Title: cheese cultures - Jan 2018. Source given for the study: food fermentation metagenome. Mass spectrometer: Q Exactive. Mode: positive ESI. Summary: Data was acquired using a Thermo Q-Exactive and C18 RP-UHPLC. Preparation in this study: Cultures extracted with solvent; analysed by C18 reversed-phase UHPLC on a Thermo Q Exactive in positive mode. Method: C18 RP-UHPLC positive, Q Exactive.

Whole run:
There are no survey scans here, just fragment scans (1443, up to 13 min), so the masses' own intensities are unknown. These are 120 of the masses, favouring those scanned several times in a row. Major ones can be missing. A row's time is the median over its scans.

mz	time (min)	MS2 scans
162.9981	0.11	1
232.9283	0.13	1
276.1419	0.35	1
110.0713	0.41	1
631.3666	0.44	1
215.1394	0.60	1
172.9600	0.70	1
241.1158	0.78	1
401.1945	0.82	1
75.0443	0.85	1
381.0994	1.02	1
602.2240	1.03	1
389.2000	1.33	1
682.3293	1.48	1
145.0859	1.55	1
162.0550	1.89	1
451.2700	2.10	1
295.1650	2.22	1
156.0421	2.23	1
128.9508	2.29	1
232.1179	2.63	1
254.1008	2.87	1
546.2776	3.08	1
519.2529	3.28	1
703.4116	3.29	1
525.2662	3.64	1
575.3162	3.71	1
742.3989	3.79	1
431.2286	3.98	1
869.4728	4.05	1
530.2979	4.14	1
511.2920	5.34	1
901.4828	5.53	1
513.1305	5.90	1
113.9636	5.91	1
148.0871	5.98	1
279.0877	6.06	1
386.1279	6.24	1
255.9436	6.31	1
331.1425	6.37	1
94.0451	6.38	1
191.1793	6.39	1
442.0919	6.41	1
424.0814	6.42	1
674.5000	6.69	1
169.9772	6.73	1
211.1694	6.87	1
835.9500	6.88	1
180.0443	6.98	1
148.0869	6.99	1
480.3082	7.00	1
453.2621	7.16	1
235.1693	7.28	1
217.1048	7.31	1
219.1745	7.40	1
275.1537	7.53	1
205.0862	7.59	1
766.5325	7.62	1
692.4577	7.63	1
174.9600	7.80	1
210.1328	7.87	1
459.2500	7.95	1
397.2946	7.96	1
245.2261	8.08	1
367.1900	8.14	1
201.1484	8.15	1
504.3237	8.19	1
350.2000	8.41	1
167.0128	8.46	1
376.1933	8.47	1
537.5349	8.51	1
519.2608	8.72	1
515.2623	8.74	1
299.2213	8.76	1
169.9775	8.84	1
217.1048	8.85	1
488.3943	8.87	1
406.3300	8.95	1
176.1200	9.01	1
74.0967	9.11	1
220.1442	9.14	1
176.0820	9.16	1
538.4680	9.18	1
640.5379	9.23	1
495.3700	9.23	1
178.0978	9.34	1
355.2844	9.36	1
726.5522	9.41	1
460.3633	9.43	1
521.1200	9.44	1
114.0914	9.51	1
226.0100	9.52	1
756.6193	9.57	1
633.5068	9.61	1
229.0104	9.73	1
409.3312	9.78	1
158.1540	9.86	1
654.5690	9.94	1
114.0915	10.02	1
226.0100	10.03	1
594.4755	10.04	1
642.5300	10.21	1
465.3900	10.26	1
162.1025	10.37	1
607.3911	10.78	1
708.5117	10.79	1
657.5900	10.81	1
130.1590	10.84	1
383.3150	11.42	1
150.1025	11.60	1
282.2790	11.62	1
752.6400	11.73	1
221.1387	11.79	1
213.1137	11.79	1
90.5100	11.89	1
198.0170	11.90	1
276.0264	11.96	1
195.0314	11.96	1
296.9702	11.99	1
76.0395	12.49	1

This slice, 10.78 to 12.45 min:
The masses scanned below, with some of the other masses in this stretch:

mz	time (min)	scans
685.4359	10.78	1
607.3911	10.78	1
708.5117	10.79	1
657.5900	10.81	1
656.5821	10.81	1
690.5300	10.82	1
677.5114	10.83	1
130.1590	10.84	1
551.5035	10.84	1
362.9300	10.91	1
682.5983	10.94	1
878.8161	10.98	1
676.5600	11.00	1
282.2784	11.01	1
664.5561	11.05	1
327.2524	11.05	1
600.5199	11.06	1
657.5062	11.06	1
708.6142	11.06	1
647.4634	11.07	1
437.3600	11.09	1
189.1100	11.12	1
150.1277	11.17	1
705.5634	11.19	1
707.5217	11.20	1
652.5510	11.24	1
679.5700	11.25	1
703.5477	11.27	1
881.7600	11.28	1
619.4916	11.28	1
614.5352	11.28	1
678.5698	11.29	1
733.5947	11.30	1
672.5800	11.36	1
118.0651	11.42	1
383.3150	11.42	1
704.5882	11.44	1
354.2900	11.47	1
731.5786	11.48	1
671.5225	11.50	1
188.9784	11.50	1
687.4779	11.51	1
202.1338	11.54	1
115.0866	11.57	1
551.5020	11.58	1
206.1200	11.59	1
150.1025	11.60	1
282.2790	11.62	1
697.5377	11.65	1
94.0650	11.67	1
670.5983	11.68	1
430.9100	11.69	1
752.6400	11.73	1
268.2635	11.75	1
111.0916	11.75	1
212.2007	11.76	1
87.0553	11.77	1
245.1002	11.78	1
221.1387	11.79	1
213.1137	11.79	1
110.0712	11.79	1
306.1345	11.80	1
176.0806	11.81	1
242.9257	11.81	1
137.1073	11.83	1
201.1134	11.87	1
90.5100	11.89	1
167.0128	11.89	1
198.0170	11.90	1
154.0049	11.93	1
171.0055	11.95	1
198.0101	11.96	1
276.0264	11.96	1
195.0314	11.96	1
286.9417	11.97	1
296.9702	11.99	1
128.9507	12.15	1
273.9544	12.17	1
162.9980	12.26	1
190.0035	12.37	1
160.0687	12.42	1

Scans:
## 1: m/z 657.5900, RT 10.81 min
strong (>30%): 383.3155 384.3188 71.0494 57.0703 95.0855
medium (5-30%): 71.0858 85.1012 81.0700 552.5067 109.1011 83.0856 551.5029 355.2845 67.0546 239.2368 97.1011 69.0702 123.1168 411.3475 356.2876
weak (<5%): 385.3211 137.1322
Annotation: Small ions: 123.1168 C9H15+, 109.1011 C8H13+, 97.1011 C7H13+, 95.0855 C7H11+, 85.1012 C6H13+, 83.0856 C6H11+, 81.0700 C6H9+, 71.0858 C5H11+, 71.0494 C4H7O+, 69.0702 C5H9+, 67.0546 C5H7+, 57.0703 C4H9+.

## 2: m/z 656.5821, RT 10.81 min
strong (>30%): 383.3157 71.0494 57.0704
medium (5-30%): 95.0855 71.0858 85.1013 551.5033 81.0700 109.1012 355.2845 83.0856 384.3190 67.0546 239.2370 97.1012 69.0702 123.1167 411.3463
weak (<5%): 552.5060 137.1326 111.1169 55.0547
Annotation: Likely formula C39H74O6 ([M+NH4]+, ion C39H78NO6+). Estimated probability 1.00. Likely class: Glycerolipids.
Assigned peaks:
  551.5033 C35H67O4+
  411.3463 C25H47O4+
  383.3157 C23H43O4+
  355.2845 C21H39O4+
  239.2370 C16H31O+
  123.1167 C9H15+
  109.1012 C8H13+
  97.1012 C7H13+
  95.0855 C7H11+
  85.1013 C6H13+
  83.0856 C6H11+
  81.0700 C6H9+
  71.0858 C5H11+
  71.0494 C4H7O+
  69.0702 C5H9+
  67.0546 C5H7+
  57.0704 C4H9+

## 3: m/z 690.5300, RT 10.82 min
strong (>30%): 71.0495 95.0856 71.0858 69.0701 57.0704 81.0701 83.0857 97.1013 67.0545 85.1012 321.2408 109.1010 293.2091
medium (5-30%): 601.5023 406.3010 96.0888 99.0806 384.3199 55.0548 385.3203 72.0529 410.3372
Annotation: Ion formula probably C41H72NO7+. Estimated probability 0.51.
Assigned peaks:
  601.5023 C35H69O7+ loss of C6H3N
  109.1010 C8H13+
  99.0806 C6H11O+
  97.1013 C7H13+
  95.0856 C7H11+
  85.1012 C6H13+
  83.0857 C6H11+
  81.0701 C6H9+
  71.0858 C5H11+
  71.0495 C4H7O+
  69.0701 C5H9+
  67.0545 C5H7+
  57.0704 C4H9+
  55.0548 C4H7+

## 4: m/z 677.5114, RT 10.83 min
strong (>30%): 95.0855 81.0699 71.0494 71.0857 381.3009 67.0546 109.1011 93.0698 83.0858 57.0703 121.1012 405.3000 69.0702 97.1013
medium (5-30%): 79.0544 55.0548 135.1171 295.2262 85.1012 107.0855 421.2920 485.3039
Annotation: Comes out with scan 2, and the two masses fit one molecule, C39H74O6, as [M+NH4]+ there and [M+K]+ here. The ion is then C39H74KO6+.
Assigned peaks:
  381.3009 C23H41O4+
  295.2262 C18H31O3+
  135.1171 C10H15+
  121.1012 C9H13+
  109.1011 C8H13+
  107.0855 C8H11+
  97.1013 C7H13+
  95.0855 C7H11+
  93.0698 C7H9+
  85.1012 C6H13+
  83.0858 C6H11+
  81.0699 C6H9+
  79.0544 C6H7+
  71.0857 C5H11+
  71.0494 C4H7O+
  69.0702 C5H9+
  67.0546 C5H7+
  57.0703 C4H9+
  55.0548 C4H7+

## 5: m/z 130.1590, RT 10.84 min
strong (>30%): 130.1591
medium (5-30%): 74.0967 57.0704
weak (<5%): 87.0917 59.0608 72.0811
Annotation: The ion is C8H20N+. Estimated probability 1.00. Likely class: Organonitrogen compounds.
Assigned peaks:
  130.1591 precursor
  74.0967 C4H12N+ loss of C4H8
  57.0704 C4H9+ loss of C4H11N

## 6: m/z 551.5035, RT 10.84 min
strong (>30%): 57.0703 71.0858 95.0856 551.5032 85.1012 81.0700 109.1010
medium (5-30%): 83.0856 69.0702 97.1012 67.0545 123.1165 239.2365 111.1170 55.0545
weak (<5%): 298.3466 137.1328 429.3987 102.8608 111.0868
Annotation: The ion is C35H67O4+. Estimated probability 1.00. Likely class: Glycerolipids.
Assigned peaks:
  551.5032 precursor
  239.2365 C16H31O+
  123.1165 C9H15+
  111.1170 C8H15+
  109.1010 C8H13+
  97.1012 C7H13+
  95.0856 C7H11+
  85.1012 C6H13+
  83.0856 C6H11+
  81.0700 C6H9+
  71.0858 C5H11+
  69.0702 C5H9+
  67.0545 C5H7+
  57.0703 C4H9+
  55.0545 C4H7+

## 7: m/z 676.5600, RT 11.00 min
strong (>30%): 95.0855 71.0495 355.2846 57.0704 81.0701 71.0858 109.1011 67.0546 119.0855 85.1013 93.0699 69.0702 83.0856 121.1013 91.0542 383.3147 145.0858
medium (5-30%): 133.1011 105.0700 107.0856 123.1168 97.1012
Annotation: Small ions: 145.0858 C7H13O3+, 133.1011 C10H13+, 123.1168 C9H15+, 121.1013 C9H13+, 119.0855 C9H11+, 109.1011 C8H13+, 107.0856 C8H11+, 105.0700 C8H9+, 97.1012 C7H13+, 95.0855 C7H11+, 93.0699 C7H9+, 91.0542 C7H7+, 85.1013 C6H13+, 83.0856 C6H11+, 81.0701 C6H9+, 71.0858 C5H11+, 71.0495 C4H7O+, 69.0702 C5H9+, 67.0546 C5H7+, 57.0704 C4H9+. Often a marker: 91.0542 (benzyl or tropylium); isomers are possible.

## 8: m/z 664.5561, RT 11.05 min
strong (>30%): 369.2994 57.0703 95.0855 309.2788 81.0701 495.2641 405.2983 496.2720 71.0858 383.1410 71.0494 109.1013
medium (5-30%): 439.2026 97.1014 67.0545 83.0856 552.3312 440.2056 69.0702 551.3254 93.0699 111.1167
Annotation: Small ions: 111.1167 C8H15+, 109.1013 C8H13+, 97.1014 C7H13+, 95.0855 C7H11+, 93.0699 C7H9+, 83.0856 C6H11+, 81.0701 C6H9+, 71.0858 C5H11+, 71.0494 C4H7O+, 69.0702 C5H9+, 67.0545 C5H7+, 57.0703 C4H9+.

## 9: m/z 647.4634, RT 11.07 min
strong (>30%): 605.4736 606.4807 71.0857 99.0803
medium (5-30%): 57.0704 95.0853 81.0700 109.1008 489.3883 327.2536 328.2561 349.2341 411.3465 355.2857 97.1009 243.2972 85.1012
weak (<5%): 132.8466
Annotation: Ion formula probably C37H68KO6+. This ion alone may not settle the call.

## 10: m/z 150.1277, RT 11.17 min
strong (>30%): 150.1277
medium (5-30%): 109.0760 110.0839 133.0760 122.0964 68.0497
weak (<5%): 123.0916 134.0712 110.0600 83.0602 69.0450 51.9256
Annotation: The ion is C10H16N+.

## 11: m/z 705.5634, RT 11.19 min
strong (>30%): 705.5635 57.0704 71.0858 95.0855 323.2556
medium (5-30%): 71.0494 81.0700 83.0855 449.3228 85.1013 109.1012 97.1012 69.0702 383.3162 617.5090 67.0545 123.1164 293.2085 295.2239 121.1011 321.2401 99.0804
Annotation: Small ions: 123.1164 C9H15+, 121.1011 C9H13+, 109.1012 C8H13+, 99.0804 C6H11O+, 97.1012 C7H13+, 95.0855 C7H11+, 85.1013 C6H13+, 83.0855 C6H11+, 81.0700 C6H9+, 71.0858 C5H11+, 71.0494 C4H7O+, 69.0702 C5H9+, 67.0545 C5H7+, 57.0704 C4H9+.

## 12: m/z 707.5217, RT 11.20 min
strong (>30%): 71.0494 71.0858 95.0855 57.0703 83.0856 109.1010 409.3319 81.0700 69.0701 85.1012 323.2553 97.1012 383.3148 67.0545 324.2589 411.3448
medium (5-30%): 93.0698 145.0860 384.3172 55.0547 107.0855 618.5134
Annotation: Small ions: 145.0860 C7H13O3+, 109.1010 C8H13+, 107.0855 C8H11+, 97.1012 C7H13+, 95.0855 C7H11+, 93.0698 C7H9+, 85.1012 C6H13+, 83.0856 C6H11+, 81.0700 C6H9+, 71.0858 C5H11+, 71.0494 C4H7O+, 69.0701 C5H9+, 67.0545 C5H7+, 57.0703 C4H9+, 55.0547 C4H7+. Candidate ion formulas, none certain: C43H72NaO6+ 0.15.

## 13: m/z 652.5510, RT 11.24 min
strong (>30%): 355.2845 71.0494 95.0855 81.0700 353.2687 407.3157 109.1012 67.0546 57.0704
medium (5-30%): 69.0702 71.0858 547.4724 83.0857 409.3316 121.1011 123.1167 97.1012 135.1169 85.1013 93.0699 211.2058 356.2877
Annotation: Ion formula probably C39H74NO6+.
Assigned peaks:
  547.4724 C35H63O4+
  409.3316 C25H45O4+
  407.3157 C25H43O4+
  355.2845 C21H39O4+
  353.2687 C21H37O4+
  211.2058 C14H27O+
  135.1169 C10H15+
  123.1167 C9H15+
  121.1011 C9H13+
  109.1012 C8H13+
  97.1012 C7H13+
  95.0855 C7H11+
  93.0699 C7H9+
  85.1013 C6H13+
  83.0857 C6H11+
  81.0700 C6H9+
  71.0858 C5H11+
  71.0494 C4H7O+
  69.0702 C5H9+
  67.0546 C5H7+
  57.0704 C4H9+

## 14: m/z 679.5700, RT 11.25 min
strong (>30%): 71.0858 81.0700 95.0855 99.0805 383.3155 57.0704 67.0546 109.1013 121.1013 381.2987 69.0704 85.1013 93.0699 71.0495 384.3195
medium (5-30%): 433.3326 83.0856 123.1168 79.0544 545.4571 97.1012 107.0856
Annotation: Small ions: 123.1168 C9H15+, 121.1013 C9H13+, 109.1013 C8H13+, 107.0856 C8H11+, 99.0805 C6H11O+, 97.1012 C7H13+, 95.0855 C7H11+, 93.0699 C7H9+, 85.1013 C6H13+, 83.0856 C6H11+, 81.0700 C6H9+, 79.0544 C6H7+, 71.0858 C5H11+, 71.0495 C4H7O+, 69.0704 C5H9+, 67.0546 C5H7+, 57.0704 C4H9+. Candidate ion formulas, none certain: C42H79O4S+ 0.17.

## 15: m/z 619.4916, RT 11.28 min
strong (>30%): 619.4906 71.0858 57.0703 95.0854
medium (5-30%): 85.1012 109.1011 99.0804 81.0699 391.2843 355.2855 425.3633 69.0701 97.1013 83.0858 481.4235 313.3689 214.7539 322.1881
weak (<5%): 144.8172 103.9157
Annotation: Ion formula probably C36H68NaO6+.
Assigned peaks:
  619.4906 precursor
  425.3633 C26H49O4+
  355.2855 C21H39O4+
  109.1011 C8H13+
  99.0804 C6H11O+
  97.1013 C7H13+
  95.0854 C7H11+
  85.1012 C6H13+
  83.0858 C6H11+
  81.0699 C6H9+
  71.0858 C5H11+
  69.0701 C5H9+
  57.0703 C4H9+

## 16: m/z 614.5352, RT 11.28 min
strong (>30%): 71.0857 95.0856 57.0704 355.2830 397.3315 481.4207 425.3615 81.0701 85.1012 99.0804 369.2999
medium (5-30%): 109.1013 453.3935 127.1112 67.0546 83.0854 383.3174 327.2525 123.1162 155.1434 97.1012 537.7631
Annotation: triacylglycerol; TG 33:0; C36H68O6; [M+NH4]+.
Assigned peaks:
  453.3935 C28H53O4+
  425.3615 C26H49O4+
  397.3315 C24H45O4+
  369.2999 C22H41O4+
  355.2830 C21H39O4+
  327.2525 C19H35O4+
  155.1434 C10H19O+
  127.1112 C8H15O+
  123.1162 C9H15+
  109.1013 C8H13+
  99.0804 C6H11O+
  97.1012 C7H13+
  95.0856 C7H11+
  85.1012 C6H13+
  83.0854 C6H11+
  81.0701 C6H9+
  71.0857 C5H11+
  67.0546 C5H7+
  57.0704 C4H9+

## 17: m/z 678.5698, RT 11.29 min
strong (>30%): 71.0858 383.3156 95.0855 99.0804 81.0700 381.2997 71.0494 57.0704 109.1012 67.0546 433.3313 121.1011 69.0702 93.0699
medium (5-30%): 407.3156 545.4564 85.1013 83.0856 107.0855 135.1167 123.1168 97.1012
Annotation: [M+NH4]+ of TG 38:3, C41H72O6 (rule-based lipid annotation). Only the total of carbons and double bonds is known.
Assigned peaks:
  545.4564 C35H61O4+
  433.3313 C27H45O4+
  407.3156 C25H43O4+
  383.3156 C23H43O4+
  381.2997 C23H41O4+
  135.1167 C10H15+
  123.1168 C9H15+
  121.1011 C9H13+
  109.1012 C8H13+
  107.0855 C8H11+
  99.0804 C6H11O+
  97.1012 C7H13+
  95.0855 C7H11+
  93.0699 C7H9+
  85.1013 C6H13+
  83.0856 C6H11+
  81.0700 C6H9+
  71.0858 C5H11+
  71.0494 C4H7O+
  69.0702 C5H9+
  67.0546 C5H7+
  57.0704 C4H9+

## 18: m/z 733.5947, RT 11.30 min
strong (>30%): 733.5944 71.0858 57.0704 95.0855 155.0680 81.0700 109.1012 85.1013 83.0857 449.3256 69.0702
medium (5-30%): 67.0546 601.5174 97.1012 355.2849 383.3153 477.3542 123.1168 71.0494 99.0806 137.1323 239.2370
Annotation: Small ions: 137.1323 C10H17+, 123.1168 C9H15+, 109.1012 C8H13+, 99.0806 C6H11O+, 97.1012 C7H13+, 95.0855 C7H11+, 85.1013 C6H13+, 83.0857 C6H11+, 81.0700 C6H9+, 71.0858 C5H11+, 71.0494 C4H7O+, 69.0702 C5H9+, 67.0546 C5H7+, 57.0704 C4H9+.

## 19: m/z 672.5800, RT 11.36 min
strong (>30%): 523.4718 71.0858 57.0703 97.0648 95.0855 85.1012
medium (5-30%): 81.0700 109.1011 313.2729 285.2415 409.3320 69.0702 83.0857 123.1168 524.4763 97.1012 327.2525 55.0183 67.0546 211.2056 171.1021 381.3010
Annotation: Ion formula probably C39H78NO7+.
Assigned peaks:
  523.4718 C33H63O4+
  327.2525 C19H35O4+
  313.2729 C19H37O3+
  285.2415 C17H33O3+
  211.2056 C14H27O+
  171.1021 C9H15O3+
  123.1168 C9H15+
  109.1011 C8H13+
  97.1012 C7H13+
  97.0648 C6H9O+
  95.0855 C7H11+
  85.1012 C6H13+
  83.0857 C6H11+
  81.0700 C6H9+
  71.0858 C5H11+
  69.0702 C5H9+
  67.0546 C5H7+
  57.0703 C4H9+
  55.0183 C3H3O+

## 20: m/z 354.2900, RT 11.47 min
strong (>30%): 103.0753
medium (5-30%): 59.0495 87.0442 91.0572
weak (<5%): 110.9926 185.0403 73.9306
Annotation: Small ions: 103.0753 C5H11O2+, 87.0442 C4H7O2+, 59.0495 C3H7O+.

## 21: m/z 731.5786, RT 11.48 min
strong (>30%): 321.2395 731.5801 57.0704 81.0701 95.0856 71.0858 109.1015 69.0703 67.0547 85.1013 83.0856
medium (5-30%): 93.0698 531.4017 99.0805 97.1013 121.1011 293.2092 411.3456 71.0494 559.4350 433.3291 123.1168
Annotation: Ion formula probably C43H80NaO7+.
Assigned peaks:
  731.5801 precursor
  559.4350 C33H60NaO5+
  531.4017 C31H56NaO5+
  433.3291 C25H46NaO4+
  321.2395 C18H34NaO3+
  293.2092 C16H30NaO3+
  123.1168 C9H15+
  121.1011 C9H13+
  109.1015 C8H13+
  99.0805 C6H11O+
  97.1013 C7H13+
  95.0856 C7H11+
  93.0698 C7H9+
  85.1013 C6H13+
  83.0856 C6H11+
  81.0701 C6H9+
  71.0858 C5H11+
  71.0494 C4H7O+
  69.0703 C5H9+
  67.0547 C5H7+
  57.0704 C4H9+

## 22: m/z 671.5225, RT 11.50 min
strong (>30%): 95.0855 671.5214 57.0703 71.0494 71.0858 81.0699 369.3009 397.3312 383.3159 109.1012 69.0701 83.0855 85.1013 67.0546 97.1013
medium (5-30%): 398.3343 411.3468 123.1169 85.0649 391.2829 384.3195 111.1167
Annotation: Ion formula probably C40H72NaO6+.
Assigned peaks:
  671.5214 precursor
  411.3468 C25H47O4+
  397.3312 C24H45O4+
  383.3159 C23H43O4+
  369.3009 C22H41O4+
  123.1169 C9H15+
  111.1167 C8H15+
  109.1012 C8H13+
  97.1013 C7H13+
  95.0855 C7H11+
  85.1013 C6H13+
  85.0649 C5H9O+
  83.0855 C6H11+
  81.0699 C6H9+
  71.0858 C5H11+
  71.0494 C4H7O+
  69.0701 C5H9+
  67.0546 C5H7+
  57.0703 C4H9+

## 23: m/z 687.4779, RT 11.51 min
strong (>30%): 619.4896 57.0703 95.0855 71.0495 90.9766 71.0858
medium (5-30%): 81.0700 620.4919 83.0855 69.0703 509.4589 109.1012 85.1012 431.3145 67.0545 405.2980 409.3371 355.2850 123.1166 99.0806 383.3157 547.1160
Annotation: Small ions: 123.1166 C9H15+, 109.1012 C8H13+, 99.0806 C6H11O+, 95.0855 C7H11+, 85.1012 C6H13+, 83.0855 C6H11+, 81.0700 C6H9+, 71.0858 C5H11+, 71.0495 C4H7O+, 69.0703 C5H9+, 67.0545 C5H7+, 57.0703 C4H9+.

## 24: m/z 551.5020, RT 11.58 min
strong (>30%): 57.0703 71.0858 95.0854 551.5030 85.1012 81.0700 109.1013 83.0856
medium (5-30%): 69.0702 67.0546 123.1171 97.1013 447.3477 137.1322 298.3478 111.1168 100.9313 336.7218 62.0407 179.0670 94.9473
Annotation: Ion formula probably C35H67O4+.
Assigned peaks:
  551.5030 precursor
  137.1322 C10H17+
  123.1171 C9H15+
  111.1168 C8H15+
  109.1013 C8H13+
  97.1013 C7H13+
  95.0854 C7H11+
  85.1012 C6H13+
  83.0856 C6H11+
  81.0700 C6H9+
  71.0858 C5H11+
  69.0702 C5H9+
  67.0546 C5H7+
  57.0703 C4H9+

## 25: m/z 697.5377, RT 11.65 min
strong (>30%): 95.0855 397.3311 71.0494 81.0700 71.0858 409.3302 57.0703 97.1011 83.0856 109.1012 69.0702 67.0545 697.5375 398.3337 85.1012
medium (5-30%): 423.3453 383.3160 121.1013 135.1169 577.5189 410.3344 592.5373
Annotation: Ion formula probably C42H74NaO6+.
Assigned peaks:
  697.5375 precursor
  397.3311 C24H45O4+
  383.3160 C23H43O4+
  135.1169 C10H15+
  121.1013 C9H13+
  109.1012 C8H13+
  97.1011 C7H13+
  95.0855 C7H11+
  85.1012 C6H13+
  83.0856 C6H11+
  81.0700 C6H9+
  71.0858 C5H11+
  71.0494 C4H7O+
  69.0702 C5H9+
  67.0545 C5H7+
  57.0703 C4H9+

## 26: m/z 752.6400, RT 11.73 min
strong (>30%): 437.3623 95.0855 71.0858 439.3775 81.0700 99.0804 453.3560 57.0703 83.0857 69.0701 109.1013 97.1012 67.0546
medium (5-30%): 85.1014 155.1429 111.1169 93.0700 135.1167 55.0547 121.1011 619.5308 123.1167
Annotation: Ion formula probably C45H86NO7+.
Assigned peaks:
  619.5308 C39H71O5+
  453.3560 C27H49O5+
  439.3775 C27H51O4+
  437.3623 C27H49O4+
  155.1429 C10H19O+
  135.1167 C10H15+
  123.1167 C9H15+
  121.1011 C9H13+
  111.1169 C8H15+
  109.1013 C8H13+
  99.0804 C6H11O+
  97.1012 C7H13+
  95.0855 C7H11+
  93.0700 C7H9+
  85.1014 C6H13+
  83.0857 C6H11+
  81.0700 C6H9+
  71.0858 C5H11+
  69.0701 C5H9+
  67.0546 C5H7+
  57.0703 C4H9+
  55.0547 C4H7+

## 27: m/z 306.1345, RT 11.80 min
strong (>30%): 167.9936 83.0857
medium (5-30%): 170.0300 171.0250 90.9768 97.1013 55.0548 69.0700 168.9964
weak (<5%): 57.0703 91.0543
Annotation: Ion formula probably C17H24NS2+. Estimated probability 0.51.
Assigned peaks:
  167.9936 C7H6NS2+
  97.1013 C7H13+
  83.0857 C6H11+
  69.0700 C5H9+
  55.0548 C4H7+

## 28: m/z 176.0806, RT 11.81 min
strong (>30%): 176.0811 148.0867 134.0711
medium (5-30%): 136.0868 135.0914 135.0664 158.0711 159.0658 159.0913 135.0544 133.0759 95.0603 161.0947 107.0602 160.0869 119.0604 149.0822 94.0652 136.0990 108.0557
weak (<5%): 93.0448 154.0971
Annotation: Mass differences fit H2O to 158.0711, CO to 148.0867, C2H2O to 134.0711, HNCO to 133.0759. Small ions: 160.0869 C9H10N3+, 158.0711 C9H8N3+, 148.0867 C8H10N3+, 136.0868 C7H10N3+, 135.0664 C6H7N4+, 134.0711 C7H8N3+, 133.0759 C8H9N2+, 119.0604 C7H7N2+, 108.0557 C5H6N3+, 107.0602 C6H7N2+, 95.0603 C5H7N2+, 94.0652 C6H8N+, 93.0448 C5H5N2+.

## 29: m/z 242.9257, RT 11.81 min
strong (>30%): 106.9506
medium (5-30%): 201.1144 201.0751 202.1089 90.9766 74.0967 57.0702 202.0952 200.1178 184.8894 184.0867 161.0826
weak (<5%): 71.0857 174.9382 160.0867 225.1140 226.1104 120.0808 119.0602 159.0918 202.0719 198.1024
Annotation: Reads as salt cluster ion (C3HO4F3Na2K+). Estimated probability 0.93.

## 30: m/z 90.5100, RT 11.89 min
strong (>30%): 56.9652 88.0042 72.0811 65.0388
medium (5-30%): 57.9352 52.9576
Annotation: Unknown.

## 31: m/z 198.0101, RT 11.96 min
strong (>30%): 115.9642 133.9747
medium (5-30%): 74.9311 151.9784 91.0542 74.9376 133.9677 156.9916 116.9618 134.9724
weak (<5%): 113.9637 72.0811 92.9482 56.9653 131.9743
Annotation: Likely inorganic or metal-containing ion. Estimated probability 0.80.

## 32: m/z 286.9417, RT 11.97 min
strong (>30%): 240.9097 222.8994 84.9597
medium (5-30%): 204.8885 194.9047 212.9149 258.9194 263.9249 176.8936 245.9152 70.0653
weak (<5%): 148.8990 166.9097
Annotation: Likely inorganic or metal-containing ion. Estimated probability 0.80.

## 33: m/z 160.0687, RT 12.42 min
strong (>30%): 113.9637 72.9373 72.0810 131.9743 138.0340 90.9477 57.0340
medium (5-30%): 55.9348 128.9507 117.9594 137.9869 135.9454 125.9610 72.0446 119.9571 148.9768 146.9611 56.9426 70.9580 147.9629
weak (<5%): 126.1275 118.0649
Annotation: Likely inorganic or metal-containing ion. Estimated probability 0.80.

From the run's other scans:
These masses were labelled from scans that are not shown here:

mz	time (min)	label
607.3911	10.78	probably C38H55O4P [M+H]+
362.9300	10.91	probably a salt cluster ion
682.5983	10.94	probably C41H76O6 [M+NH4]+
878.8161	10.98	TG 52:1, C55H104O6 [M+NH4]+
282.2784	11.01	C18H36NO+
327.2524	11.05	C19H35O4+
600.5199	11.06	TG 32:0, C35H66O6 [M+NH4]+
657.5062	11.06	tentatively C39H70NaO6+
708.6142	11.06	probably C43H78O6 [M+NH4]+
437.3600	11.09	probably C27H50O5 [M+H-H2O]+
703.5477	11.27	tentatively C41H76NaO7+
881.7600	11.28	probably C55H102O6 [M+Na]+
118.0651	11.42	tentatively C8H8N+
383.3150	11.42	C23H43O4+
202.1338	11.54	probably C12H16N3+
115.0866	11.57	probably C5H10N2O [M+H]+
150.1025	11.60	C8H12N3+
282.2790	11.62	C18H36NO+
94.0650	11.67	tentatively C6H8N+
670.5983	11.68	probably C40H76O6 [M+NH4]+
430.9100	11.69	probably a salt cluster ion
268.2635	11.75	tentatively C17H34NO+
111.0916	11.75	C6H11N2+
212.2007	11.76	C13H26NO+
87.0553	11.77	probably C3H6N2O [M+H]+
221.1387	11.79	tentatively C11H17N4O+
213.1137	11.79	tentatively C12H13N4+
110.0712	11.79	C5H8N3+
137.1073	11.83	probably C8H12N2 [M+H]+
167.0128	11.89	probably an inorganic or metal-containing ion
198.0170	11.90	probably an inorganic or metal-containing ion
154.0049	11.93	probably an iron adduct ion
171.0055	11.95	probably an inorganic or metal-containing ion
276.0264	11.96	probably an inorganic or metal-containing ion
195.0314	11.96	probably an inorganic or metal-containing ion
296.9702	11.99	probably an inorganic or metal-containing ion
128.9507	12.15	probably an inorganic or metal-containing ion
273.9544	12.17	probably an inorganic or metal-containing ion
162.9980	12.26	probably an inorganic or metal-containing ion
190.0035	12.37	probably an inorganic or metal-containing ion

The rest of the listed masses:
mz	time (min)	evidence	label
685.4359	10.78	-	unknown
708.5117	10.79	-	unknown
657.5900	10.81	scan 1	unknown
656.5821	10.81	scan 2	probably C39H74O6 [M+NH4]+
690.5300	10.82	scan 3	tentatively C41H72NO7+
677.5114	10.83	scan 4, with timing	probably [M+K]+ of the molecule that gives 656.5821 (C39H74O6)
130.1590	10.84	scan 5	C8H20N+
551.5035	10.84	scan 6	C35H67O4+
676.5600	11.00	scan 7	unknown
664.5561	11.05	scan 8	unknown
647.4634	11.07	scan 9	tentatively C37H68KO6+
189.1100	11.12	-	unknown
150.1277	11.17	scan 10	probably C10H16N+
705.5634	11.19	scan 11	unknown
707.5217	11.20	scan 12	unknown
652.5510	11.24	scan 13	tentatively C39H74NO6+
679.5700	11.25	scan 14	unknown
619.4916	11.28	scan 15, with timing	probably [M+Na]+ of the molecule that gives 614.5352 (TG 33:0)
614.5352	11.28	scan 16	TG 33:0, C36H68O6 [M+NH4]+
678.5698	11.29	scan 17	TG 38:3, C41H72O6 [M+NH4]+
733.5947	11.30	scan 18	unknown
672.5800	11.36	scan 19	tentatively C39H78NO7+
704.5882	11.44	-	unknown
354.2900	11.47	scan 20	unknown
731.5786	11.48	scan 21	tentatively C43H80NaO7+
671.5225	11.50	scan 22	tentatively C40H72NaO6+
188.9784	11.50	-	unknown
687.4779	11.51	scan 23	unknown
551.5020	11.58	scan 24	tentatively C35H67O4+
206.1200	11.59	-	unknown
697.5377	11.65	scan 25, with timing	tentatively C42H74NaO6+, though it may just be [M+2Na-H]+ of the molecule that gives 670.5983 (C40H76O6)
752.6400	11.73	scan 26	tentatively C45H86NO7+
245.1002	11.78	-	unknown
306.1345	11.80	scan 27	tentatively C17H24NS2+
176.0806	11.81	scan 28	unknown
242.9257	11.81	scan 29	probably a salt cluster ion
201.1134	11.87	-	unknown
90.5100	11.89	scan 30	unknown
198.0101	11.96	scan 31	probably an inorganic or metal-containing ion
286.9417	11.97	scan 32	probably an inorganic or metal-containing ion
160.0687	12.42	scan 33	probably an inorganic or metal-containing ion

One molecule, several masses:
- At 10.81 min, 2 masses probably come from one molecule, C39H74O6: 656.5821 [M+NH4]+ and 677.5114 [M+K]+.
- At 11.28 min, 2 masses probably come from one molecule, TG 33:0 (C36H68O6): 614.5352 [M+NH4]+ and 619.4916 [M+Na]+.